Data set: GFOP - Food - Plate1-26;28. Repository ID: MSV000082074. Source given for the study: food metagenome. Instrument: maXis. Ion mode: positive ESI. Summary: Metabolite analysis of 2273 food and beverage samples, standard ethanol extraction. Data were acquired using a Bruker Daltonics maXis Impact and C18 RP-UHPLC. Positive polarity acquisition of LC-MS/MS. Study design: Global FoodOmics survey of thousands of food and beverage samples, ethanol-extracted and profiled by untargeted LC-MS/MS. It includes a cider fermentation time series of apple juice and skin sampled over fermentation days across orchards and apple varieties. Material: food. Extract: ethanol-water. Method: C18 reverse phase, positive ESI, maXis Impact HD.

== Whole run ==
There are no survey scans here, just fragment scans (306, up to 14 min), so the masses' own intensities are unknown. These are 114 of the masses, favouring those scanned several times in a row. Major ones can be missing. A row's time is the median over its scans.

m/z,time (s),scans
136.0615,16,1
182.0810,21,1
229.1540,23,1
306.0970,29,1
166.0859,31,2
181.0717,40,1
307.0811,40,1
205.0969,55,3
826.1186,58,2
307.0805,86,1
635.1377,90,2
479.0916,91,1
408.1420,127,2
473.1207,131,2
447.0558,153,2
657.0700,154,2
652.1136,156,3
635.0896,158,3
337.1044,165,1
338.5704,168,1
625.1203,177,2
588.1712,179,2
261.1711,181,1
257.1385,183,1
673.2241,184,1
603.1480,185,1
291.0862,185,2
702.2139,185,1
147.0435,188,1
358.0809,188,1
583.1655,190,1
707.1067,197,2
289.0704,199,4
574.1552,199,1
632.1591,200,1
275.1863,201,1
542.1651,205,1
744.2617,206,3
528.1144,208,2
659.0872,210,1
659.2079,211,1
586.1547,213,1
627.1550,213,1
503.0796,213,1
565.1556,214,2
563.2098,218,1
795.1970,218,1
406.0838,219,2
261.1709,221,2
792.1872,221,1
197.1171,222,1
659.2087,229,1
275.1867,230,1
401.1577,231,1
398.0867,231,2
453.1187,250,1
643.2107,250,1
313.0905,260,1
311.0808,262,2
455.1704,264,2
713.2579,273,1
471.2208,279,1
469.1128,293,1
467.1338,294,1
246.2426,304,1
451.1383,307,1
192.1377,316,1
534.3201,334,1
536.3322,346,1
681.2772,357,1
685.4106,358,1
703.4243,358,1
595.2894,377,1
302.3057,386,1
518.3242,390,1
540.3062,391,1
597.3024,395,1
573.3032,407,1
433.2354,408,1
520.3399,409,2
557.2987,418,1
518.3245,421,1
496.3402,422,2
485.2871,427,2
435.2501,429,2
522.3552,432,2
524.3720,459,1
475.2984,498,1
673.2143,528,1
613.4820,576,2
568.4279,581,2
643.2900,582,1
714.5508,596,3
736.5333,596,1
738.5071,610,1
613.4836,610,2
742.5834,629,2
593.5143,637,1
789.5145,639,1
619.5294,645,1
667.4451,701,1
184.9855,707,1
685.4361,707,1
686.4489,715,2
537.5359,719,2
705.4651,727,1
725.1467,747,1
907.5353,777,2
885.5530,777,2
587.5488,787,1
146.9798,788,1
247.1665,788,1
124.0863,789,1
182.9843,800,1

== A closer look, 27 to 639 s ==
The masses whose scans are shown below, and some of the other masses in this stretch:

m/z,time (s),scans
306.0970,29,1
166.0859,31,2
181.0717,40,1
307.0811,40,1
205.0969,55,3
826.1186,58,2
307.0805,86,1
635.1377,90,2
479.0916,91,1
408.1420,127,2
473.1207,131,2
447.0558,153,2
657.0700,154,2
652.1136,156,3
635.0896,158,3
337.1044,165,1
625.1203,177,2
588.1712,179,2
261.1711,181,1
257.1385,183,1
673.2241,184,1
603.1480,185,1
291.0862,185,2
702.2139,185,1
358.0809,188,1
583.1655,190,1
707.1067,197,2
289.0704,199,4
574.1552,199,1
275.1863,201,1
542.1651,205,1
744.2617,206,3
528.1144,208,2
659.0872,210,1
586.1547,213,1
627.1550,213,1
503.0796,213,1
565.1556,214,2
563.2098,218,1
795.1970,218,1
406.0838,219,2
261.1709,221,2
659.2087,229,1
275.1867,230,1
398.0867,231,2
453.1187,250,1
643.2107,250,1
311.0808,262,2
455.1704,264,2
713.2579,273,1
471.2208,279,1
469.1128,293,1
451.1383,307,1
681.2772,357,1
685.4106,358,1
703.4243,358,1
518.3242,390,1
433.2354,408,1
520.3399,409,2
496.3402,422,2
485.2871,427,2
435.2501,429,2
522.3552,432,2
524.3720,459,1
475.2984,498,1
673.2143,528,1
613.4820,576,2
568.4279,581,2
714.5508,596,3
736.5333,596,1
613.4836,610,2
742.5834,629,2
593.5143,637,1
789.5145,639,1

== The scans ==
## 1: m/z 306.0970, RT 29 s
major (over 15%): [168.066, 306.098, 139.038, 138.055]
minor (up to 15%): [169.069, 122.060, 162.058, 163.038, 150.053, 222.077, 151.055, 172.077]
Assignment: By mass alone: 168.066 C8H10NO3+, 138.055 C7H8NO2+, 122.060 C7H8NO+.

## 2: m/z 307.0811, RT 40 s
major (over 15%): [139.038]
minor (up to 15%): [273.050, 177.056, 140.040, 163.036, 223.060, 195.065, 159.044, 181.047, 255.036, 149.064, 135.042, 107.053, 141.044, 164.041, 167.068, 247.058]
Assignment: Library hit: Epigallocatechin; C15H14O7; [M+H]+; Oc1cc(O)c2c(c1)OC(c1cc(O)c(O)c(O)c1)C(O)C2.
Fragment ions: 223.060 = C11H11O5+; 195.065 = C10H11O4+; 159.044 = C10H7O2+; 139.038 = C7H7O3+

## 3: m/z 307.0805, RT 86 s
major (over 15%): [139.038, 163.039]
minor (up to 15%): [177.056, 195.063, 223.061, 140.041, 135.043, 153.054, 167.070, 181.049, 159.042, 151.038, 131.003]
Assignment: Putatively Epigallocatechin (C15H14O7, [M+H]+): Oc1cc(O)c2c(c1)OC(c1cc(O)c(O)c(O)c1)C(O)C2 Isomers are not excluded.
Fragment ions: 181.049 = C9H9O4+ (piece *C1Oc2cc(O)cc(O)c2CC1O); 167.070 = C9H11O3+; 163.039 = C9H7O3+; 153.054 = C8H9O3+; 151.038 = C8H7O3+; 139.038 = C7H7O3+; 135.043 = C8H7O2+

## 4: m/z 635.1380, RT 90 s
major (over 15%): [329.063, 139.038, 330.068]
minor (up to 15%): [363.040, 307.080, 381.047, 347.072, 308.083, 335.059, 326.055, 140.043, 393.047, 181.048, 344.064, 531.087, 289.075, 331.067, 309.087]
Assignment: Appears at about the same time as scan 3, and together they fit one molecule, C15H14O7, as [M+H]+ there and [2M+Na]+ here. So this ion is probably C30H28NaO14+.
Fragment ions: 347.072 = C15H16NaO8+; 307.080 = C15H15O7+; 139.038 = C7H7O3+

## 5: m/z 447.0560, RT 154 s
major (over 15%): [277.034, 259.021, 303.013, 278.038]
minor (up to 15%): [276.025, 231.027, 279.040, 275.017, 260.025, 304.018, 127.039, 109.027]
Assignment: Candidate ion formulas, none certain: C12H21N2O12P2+, score 0.09.

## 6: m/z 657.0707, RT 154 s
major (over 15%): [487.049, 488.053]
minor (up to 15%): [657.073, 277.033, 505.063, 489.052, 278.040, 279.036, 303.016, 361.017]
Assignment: Likely formula C27H22O18 ([M+Na]+, ion C27H22NaO18+). (p = 1.00).
Structure candidates for C27H22O18 [M+Na]+, most likely first: Corilagin, O=C(OC1OC2COC(=O)c3cc(O)c(O)c(O)c3-c3c(cc(O)c(O)c3O)C(=O)OC(C2O)C1O)c1cc(O)c(O)c(O)c1, p=11%; O=C(OC(C(=O)CO)C1OC(=O)c2cc(O)c(O)c(O)c2-c2c(cc(O)c(O)c2O)C(=O)OCC1O)c1cc(O)c(O)c(O)c1, p=8%; sanguiin h4, O=C(OC1OC(CO)C(O)C2OC(=O)c3cc(O)c(O)c(O)c3-c3c(cc(O)c(O)c3O)C(=O)OC12)c1cc(O)c(O)c(O)c1, p=6%; Strictinin, O=C(OC1OC2COC(=O)c3cc(O)c(O)c(O)c3-c3c(cc(O)c(O)c3O)C(=O)OC2C(O)C1O)c1cc(O)c(O)c(O)c1, p=4%; Phyllanemblinin B, O=C(OC1OC(CO)C2OC(=O)c3cc(O)c(O)c(O)c3-c3c(cc(O)c(O)c3O)C(=O)OC1C2O)c1cc(O)c(O)c(O)c1, p=4%; not listed, p=67%
Fragment ions: 657.073 = C27H22NaO18+ (precursor); 277.033 = C13H9O7+

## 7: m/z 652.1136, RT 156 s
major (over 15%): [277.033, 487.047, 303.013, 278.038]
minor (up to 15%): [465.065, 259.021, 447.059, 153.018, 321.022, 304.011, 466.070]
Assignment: Appears at about the same time as scan 6, and together they fit one molecule, C27H22O18, as [M+Na]+ there and [M+NH4]+ here. Formula C27H22O18, ion [M+NH4]+. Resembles Corilagin (O=C(OC1OC2COC(=O)c3cc(O)c(O)c(O)c3-c3c(cc(O)c(O)c3O)C(=O)OC(C2O)C1O)c1cc(O)c(O)c(O)c1) but not peak for peak; possibly an isomer.
Fragment ions: 465.065 = C20H17O13+; 447.059 = C13H19O17+; 321.022 = C14H9O9+; 277.033 = C13H9O7+; 153.018 = C7H5O4+

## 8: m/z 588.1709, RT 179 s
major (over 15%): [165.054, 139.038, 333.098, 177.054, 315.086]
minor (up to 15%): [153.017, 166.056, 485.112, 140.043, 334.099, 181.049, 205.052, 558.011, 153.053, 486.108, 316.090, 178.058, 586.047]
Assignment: Ion formula C28H30NO13+; adduct and structure open. (p = 0.95).
Fragment ions: 333.098 = C20H15NO4+•; 315.086 = C17H15O6+; 181.049 = C9H9O4+; 177.054 = C10H9O3+; 165.054 = C9H9O3+; 153.017 = C7H5O4+; 139.038 = C7H7O3+

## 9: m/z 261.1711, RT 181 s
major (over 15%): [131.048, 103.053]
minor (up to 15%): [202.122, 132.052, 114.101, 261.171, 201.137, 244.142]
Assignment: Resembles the [M+H]+ spectrum of Coumaroyl agmatine (NC(N)=NCCCCNC(=O)C=Cc1ccc(O)cc1, m/z 277.1659); the precursor differs by -O. That gives C14H20N4O ([M+H]+). Suggests one oxygen fewer (a deoxy form).
Fragment ions: 261.171 = C14H21N4O+ (precursor); 202.122 = C13H16NO+; 201.137 = C13H17N2+; 131.048 = C9H7O+; 114.101 = C5H12N3+; 103.053 = C8H7+

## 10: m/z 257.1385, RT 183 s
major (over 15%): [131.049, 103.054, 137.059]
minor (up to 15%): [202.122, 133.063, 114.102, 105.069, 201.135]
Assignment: Likely formula C13H20O5 ([M+H]+, ion C13H21O5+). (p = 0.96).
Structure candidates for C13H20O5 [M+H]+, most likely first: 2-[4-(3-Hydroxypropyl)-2-methoxyphenoxy]-1,3-propanediol, COc1cc(CCCO)ccc1OC(CO)CO, p=38%; COc1cc(CCC(O)CC(O)CO)ccc1O (in silico), p=7%; 6-(3-hydroxy-4-methoxyphenyl)hexane-1,2,4-triol, COc1ccc(CCC(O)CC(O)CO)cc1O, p=3%; not listed, p=52%
Fragment ions: 137.059 = C8H9O2+; 131.049 = C9H7O+; 105.069 = C8H9+; 103.054 = C8H7+

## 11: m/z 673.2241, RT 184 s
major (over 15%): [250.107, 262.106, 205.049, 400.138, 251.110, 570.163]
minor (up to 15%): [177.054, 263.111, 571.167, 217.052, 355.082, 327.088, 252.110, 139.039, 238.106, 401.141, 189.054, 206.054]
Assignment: Candidate ion formulas, none certain: C32H37N2O14+, score 0.12.

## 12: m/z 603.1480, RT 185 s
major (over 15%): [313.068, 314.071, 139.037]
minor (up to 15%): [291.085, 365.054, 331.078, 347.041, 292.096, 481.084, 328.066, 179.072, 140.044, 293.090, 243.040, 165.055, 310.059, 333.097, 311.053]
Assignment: Ion formula C30H28NaO12+; adduct and structure open. (p = 0.98).
Fragment ions: 331.078 = C15H16NaO7+; 291.085 = C15H15O6+

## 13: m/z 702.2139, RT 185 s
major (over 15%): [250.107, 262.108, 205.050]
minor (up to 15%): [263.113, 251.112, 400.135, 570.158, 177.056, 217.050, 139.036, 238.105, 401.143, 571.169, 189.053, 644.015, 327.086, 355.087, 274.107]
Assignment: Ion C30H35F3N3O13+; neutral C30H34F3N3O13, RDBE 14; structure open.
Fragment ions: 238.105 = C12H16NO4+; 177.056 = C7H10FO4+; 139.036 = C5H6F3O+

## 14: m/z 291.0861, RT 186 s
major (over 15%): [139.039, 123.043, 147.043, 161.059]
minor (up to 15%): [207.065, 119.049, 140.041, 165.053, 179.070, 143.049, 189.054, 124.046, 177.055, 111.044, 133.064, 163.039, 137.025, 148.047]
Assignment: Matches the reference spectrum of epicatechin. Formula C15H14O6, ion [M+H]+, structure Oc1cc(O)c2c(c1)OC(c1ccc(O)c(O)c1)C(O)C2. Alternative with the same formula: 3`,4,4`,5,7-Pentahydroxyflavan (Oc1cc(O)c2c(c1)OC(c1ccc(O)c(O)c1)CC2O).
Fragment ions: 207.065 = C11H11O4+; 189.054 = C11H9O3+; 179.070 = C10H11O3+; 177.055 = C10H9O3+; 165.053 = C9H9O3+; 163.039 = C9H7O3+; 161.059 = C10H9O2+; 147.043 = C9H7O2+; 143.049 = C10H7O+; 139.039 = C7H7O3+; 133.064 = C9H9O+; 123.043 = C7H7O2+; 119.049 = C8H7O+; 111.044 = C6H7O2+

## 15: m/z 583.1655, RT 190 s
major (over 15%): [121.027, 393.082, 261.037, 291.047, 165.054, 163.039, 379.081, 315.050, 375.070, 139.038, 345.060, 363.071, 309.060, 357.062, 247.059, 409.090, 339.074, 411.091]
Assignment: Likely formula C26H30O15 ([M+H]+, ion C26H31O15+).

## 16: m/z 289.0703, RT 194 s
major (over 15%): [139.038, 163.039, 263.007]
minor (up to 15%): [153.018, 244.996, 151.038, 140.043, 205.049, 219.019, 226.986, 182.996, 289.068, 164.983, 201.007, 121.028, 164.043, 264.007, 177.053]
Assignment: Ion formula C15H13O6+; adduct and structure open. (p = 1.00).
Fragment ions: 289.068 = C15H13O6+ (precursor); 205.049 = C11H9O4+; 163.039 = C9H7O3+; 153.018 = C7H5O4+; 151.038 = C8H7O3+; 139.038 = C7H7O3+

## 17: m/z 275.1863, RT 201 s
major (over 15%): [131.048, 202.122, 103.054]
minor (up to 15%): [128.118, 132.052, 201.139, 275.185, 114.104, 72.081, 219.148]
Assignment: Likely formula C15H22N4O ([M+H]+, ion C15H23N4O+). (p = 0.98).
Structure candidates for C15H22N4O [M+H]+, most likely first: CNC(=N)NCCCCNC(=O)C=Cc1ccccc1 (in silico), p=18%; not listed, p=82%
Fragment ions: 275.185 = C15H23N4O+ (precursor); 202.122 = C13H16NO+; 131.048 = C9H7O+; 128.118 = C6H14N3+; 103.054 = C8H7+

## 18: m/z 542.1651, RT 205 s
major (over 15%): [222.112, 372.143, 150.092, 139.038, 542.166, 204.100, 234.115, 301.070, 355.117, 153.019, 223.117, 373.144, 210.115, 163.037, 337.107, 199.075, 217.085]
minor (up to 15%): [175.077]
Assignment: Likely formula C27H27NO11 ([M+H]+, ion C27H28NO11+). (p = 0.96). Likely class: Flavonoids.
Structure candidates for C27H27NO11 [M+H]+, most likely first: O=C(OC1Cc2c(O)cc(O)c(C3CCCCN3)c2OC1c1cc(O)c(O)c(O)c1)c1cc(O)c(O)c(O)c1 (in silico), p=13%; O=C(OC1Cc2c(cc(O)c(C3CCCCN3)c2O)OC1c1cc(O)c(O)c(O)c1)c1cc(O)c(O)c(O)c1 (in silico), p=4%; not listed, p=83%
Fragment ions: 542.166 = C27H28NO11+ (precursor); 372.143 = C20H22NO6+; 355.117 = C20H19O6+; 337.107 = C20H17O5+; 301.070 = C16H13O6+; 222.112 = C12H16NO3+; 217.085 = C13H13O3+; 199.075 = C13H11O2+; 139.038 = C7H7O3+

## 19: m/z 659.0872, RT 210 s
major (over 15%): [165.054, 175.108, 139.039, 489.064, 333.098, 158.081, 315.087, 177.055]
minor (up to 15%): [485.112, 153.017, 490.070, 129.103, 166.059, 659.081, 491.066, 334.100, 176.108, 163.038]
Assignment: [M+Na]+ of C27H24O18; a weak lead is 1,2,6-Trigalloylglucose, O=C(OCC1OC(OC(=O)c2cc(O)c(O)c(O)c2)C(OC(=O)c2cc(O)c(O)c(O)c2)C(O)C1O)c1cc(O)c(O)c(O)c1 or something close to it. (p = 0.53).
Fragment ions: 659.081 = C27H24NaO18+ (precursor); 315.087 = C17H15O6+; 165.054 = C9H9O3+; 153.017 = C7H5O4+; 139.039 = C7H7O3+

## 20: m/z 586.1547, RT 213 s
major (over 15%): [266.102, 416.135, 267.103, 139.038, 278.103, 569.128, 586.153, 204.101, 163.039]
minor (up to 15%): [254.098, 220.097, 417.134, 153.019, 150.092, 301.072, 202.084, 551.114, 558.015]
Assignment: Ion formula C28H28NO13+; adduct and structure open. (p = 0.94).
Fragment ions: 586.153 = C28H28NO13+ (precursor); 569.128 = C28H25O13+; 551.114 = C28H23O12+; 266.102 = C13H16NO5+; 204.101 = C12H14NO2+; 163.039 = C9H7O3+; 139.038 = C7H7O3+

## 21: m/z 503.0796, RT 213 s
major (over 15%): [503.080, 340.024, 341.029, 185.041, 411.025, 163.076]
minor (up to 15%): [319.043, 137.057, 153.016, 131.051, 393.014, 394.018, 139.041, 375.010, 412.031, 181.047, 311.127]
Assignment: [M+Na]+ of C21H20O13; probably Myricetin-3-O-galactoside, O=c1c(OC2OC(CO)C(O)C(O)C2O)c(-c2cc(O)c(O)c(O)c2)oc2cc(O)cc(O)c12 or a near isomer. (p = 0.73). Likely class: Flavonoids.
Fragment ions: 503.080 = C21H20NaO13+ (precursor); 341.029 = C17H9O8+; 185.041 = C6H10NaO5+; 181.047 = C7H10NaO4+; 137.057 = C6H10NaO2+

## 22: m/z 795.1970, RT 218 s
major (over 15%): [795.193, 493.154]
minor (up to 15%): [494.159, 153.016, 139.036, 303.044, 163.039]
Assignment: Likely formula C33H40O21 ([M+Na]+, ion C33H40NaO21+). (p = 0.80).
Structure candidates for C33H40O21 [M+Na]+, most likely first: quercetin-3-O-glc-1-3-rham-1-6-glucoside, CC1OC(OCC2OC(Oc3c(-c4ccc(O)c(O)c4)oc4cc(O)cc(O)c4c3=O)C(O)C(O)C2O)C(O)C(OC2OC(CO)C(O)C(O)C2O)C1O, p=7%; CC1OC(Oc2c(-c3ccc(O)c(O)c3)oc3cc(O)cc(O)c3c2=O)C(O)C(O)C1OC1OC(CO)C(OC2OC(CO)C(O)C(O)C2O)C(O)C1O, p=3%; CC1OC(OCC2OC(Oc3c(-c4ccc(O)c(O)c4)oc4cc(O)cc(O)c4c3=O)C(O)C(O)C2OC2OC(CO)C(O)C(O)C2O)C(O)C(O)C1O, p=3%; not listed, p=87%
Fragment ions: 795.193 = C33H40NaO21+ (precursor); 493.154 = C20H29O14+; 163.039 = C9H7O3+; 153.016 = C5H6NaO4+; 139.036 = C5H8NaO3+

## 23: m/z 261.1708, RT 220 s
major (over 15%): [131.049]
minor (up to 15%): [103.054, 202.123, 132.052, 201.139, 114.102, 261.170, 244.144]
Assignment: Likely formula C14H20N4O ([M+H]+, ion C14H21N4O+). (p = 0.98). Likely class: Cinnamic acids and derivatives.
Structure candidates for C14H20N4O [M+H]+, most likely first: N-[4-(diaminomethylideneamino)butyl]-3-phenylprop-2-enamide, N=C(N)NCCCCNC(=O)C=Cc1ccccc1 (in silico), p=23%; not listed, p=77%
Fragment ions: 261.170 = C14H21N4O+ (precursor); 202.123 = C13H16NO+; 201.139 = C13H17N2+; 131.049 = C9H7O+; 114.102 = C5H12N3+; 103.054 = C8H7+

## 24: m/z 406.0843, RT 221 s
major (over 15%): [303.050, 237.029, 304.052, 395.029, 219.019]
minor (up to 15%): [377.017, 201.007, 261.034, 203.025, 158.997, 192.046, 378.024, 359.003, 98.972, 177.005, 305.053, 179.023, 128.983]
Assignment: Unassigned.

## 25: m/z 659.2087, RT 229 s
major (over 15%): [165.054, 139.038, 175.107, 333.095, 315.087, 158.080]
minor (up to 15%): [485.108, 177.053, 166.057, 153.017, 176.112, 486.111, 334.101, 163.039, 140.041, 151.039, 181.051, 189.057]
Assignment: Best ion formula, uncertain: C31H35N2O14+. (p = 0.74).
Fragment ions: 333.095 = C17H17O7+; 315.087 = C20H13NO3+•; 177.053 = C10H9O3+; 175.107 = C7H15N2O3+; 165.054 = C9H9O3+; 163.039 = C9H7O3+; 158.080 = C7H12NO3+; 153.017 = C7H5O4+; 139.038 = C7H7O3+

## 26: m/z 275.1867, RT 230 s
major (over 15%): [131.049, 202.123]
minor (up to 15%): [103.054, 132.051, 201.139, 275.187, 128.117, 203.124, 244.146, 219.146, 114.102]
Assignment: Likely formula C15H22N4O ([M+H]+, ion C15H23N4O+). (p = 0.91).
Structure candidates for C15H22N4O [M+H]+, most likely first: CNC(=N)NCCCCNC(=O)C=Cc1ccccc1 (in silico), p=19%; not listed, p=81%
Fragment ions: 275.187 = C15H23N4O+ (precursor); 202.123 = C13H16NO+; 131.049 = C9H7O+; 128.117 = C6H14N3+; 103.054 = C8H7+

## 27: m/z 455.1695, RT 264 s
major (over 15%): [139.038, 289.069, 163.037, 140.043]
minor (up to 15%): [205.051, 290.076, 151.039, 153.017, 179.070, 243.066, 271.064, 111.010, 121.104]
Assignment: Best ion formula, uncertain: C25H27O8+. (p = 0.76).
Fragment ions: 289.069 = C15H13O6+; 153.017 = C7H5O4+; 151.039 = C8H7O3+; 139.038 = C7H7O3+

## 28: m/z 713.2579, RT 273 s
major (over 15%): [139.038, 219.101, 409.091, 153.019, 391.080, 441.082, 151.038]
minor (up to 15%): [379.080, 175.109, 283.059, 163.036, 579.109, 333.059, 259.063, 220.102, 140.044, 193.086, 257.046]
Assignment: Best ion formula, uncertain: C40H41O12+. (p = 0.54).
Fragment ions: 409.091 = C22H17O8+; 391.080 = C22H15O7+; 379.080 = C21H15O7+; 333.059 = C16H13O8+; 283.059 = C16H11O5+; 219.101 = C13H15O3+; 193.086 = C11H13O3+; 151.038 = C8H7O3+; 139.038 = C7H7O3+

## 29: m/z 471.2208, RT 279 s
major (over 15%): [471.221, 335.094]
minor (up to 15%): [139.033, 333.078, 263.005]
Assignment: Best ion formula, uncertain: C21H36NaO10+. (p = 0.53).
Structure candidates for C21H36O10 [M+Na]+, most likely first: C=CC(C)(CCC=C(C)C)OC1OC(COC2OC(CO)C(O)C2O)C(O)C(O)C1O, p=33%; Linalyl beta-vicianoside, C=CC(C)(CCC=C(C)C)OC1OC(COC2OCC(O)C(O)C2O)C(O)C(O)C1O, p=7%; CC(C)=CCCC(C)=CCOC1OC(COC2OC(CO)C(O)C2O)C(O)C(O)C1O, p=3%; not listed, p=57%
Fragment ions: 471.221 = C21H36NaO10+ (precursor); 333.078 = C11H18NaO10+

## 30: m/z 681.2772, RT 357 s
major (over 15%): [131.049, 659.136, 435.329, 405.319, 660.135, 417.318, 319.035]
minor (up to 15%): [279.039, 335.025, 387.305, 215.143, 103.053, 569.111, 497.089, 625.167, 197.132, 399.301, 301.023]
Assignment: No confident match or formula.

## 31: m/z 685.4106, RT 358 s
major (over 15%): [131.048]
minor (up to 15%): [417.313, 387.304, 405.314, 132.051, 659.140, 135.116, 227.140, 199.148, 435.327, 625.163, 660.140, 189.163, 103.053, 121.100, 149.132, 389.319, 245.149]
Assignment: By mass alone: 149.132 C11H17+, 135.116 C10H15+, 121.100 C9H13+, 103.053 C8H7+.

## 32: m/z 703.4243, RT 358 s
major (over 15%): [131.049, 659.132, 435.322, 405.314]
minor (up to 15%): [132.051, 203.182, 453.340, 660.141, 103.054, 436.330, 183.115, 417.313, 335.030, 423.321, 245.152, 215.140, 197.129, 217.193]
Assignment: By mass alone: 103.054 C8H7+.

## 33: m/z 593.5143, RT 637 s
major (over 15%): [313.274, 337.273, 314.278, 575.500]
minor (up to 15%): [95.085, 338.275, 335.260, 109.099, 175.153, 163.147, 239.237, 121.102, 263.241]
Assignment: Likely formula C37H68O5 ([M+H]+, ion C37H69O5+). (p = 0.97).
Fragment ions: 575.500 = C37H67O4+; 337.273 = C21H37O3+; 313.274 = C19H37O3+; 239.237 = C16H31O+; 163.147 = C12H19+; 95.085 = C7H11+

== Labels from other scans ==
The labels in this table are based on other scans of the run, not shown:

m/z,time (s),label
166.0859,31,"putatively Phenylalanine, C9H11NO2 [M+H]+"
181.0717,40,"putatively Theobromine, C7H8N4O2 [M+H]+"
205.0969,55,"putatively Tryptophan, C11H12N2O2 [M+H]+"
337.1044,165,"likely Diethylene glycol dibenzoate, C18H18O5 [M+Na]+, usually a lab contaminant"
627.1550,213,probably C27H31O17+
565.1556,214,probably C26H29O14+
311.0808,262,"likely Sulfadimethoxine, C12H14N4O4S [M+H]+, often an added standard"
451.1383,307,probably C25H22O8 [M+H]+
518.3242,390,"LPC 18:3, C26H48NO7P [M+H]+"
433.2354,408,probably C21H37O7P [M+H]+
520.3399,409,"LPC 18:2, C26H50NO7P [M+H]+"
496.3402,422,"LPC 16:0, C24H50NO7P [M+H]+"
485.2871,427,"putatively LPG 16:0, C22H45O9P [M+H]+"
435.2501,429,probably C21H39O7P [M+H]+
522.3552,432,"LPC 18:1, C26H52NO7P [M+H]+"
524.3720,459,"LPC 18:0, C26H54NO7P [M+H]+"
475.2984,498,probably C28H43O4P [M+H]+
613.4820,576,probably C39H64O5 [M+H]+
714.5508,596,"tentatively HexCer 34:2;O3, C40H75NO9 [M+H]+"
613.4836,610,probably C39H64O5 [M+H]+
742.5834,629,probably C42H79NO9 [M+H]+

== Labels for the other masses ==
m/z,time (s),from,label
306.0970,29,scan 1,no label
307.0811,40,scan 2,"putatively Epigallocatechin, C15H14O7 [M+H]+"
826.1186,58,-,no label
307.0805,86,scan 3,"putatively Epigallocatechin, C15H14O7 [M+H]+"
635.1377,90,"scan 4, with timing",probably [2M+Na]+ of the molecule that gives 307.0805 (putatively Epigallocatechin)
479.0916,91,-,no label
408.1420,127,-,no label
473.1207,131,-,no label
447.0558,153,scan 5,no label
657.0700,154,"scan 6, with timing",probably [M+Na]+ of the molecule that gives 652.1136 (tentatively Corilagin or an isomer)
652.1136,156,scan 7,"tentatively Corilagin or an isomer, C27H22O18 [M+NH4]+"
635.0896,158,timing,probably [M+H]+ of the molecule that gives 652.1136 (tentatively Corilagin or an isomer)
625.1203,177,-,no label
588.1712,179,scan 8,C28H30NO13+
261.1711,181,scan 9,probably C14H20N4O [M+H]+
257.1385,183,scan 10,probably C13H20O5 [M+H]+
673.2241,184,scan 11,no label
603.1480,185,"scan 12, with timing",probably [2M+Na]+ of the molecule that gives 291.0862 (putatively epicatechin or an isomer)
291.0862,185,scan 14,"putatively epicatechin or an isomer, C15H14O6 [M+H]+"
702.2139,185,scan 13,C30H35F3N3O13+
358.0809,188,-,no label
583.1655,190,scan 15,probably C26H30O15 [M+H]+
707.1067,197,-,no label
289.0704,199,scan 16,C15H13O6+
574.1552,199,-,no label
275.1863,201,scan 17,probably C15H22N4O [M+H]+
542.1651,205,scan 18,probably C27H27NO11 [M+H]+
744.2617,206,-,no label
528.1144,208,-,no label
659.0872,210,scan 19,"tentatively 1,2,6-Trigalloylglucose or an isomer, C27H24O18 [M+Na]+"
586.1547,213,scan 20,C28H28NO13+
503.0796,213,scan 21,"likely Myricetin-3-O-galactoside or an isomer, C21H20O13 [M+Na]+"
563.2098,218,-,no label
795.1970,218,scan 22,probably C33H40O21 [M+Na]+
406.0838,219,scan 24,no label
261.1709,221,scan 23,probably C14H20N4O [M+H]+
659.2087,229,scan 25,tentatively C31H35N2O14+
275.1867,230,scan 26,probably C15H22N4O [M+H]+
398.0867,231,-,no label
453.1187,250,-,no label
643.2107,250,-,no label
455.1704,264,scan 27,tentatively C25H27O8+
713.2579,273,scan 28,tentatively C40H41O12+
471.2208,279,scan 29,tentatively C21H36NaO10+
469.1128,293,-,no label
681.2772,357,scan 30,no label
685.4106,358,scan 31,no label
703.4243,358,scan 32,no label
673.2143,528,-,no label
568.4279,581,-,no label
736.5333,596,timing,probably [M+Na]+ of the molecule that gives 714.5508 (tentatively HexCer 34:2;O3)
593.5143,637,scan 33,probably C37H68O5 [M+H]+
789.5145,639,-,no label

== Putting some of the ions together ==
- At 86 s, 2 masses probably come from one molecule, putatively Epigallocatechin (C15H14O7): 307.0805 [M+H]+ and 635.1377 [2M+Na]+.
- At 156 s, 3 masses probably come from one molecule, tentatively Corilagin or an isomer (C27H22O18): 652.1136 [M+NH4]+, 635.0896 [M+H]+ and 657.0700 [M+Na]+.
- At 185 s, 2 masses probably come from one molecule, putatively epicatechin or an isomer (C15H14O6): 291.0862 [M+H]+ and 603.1480 [2M+Na]+.
- At 596 s, 2 masses probably come from one molecule, tentatively HexCer 34:2;O3 (C40H75NO9): 714.5508 [M+H]+ and 736.5333 [M+Na]+.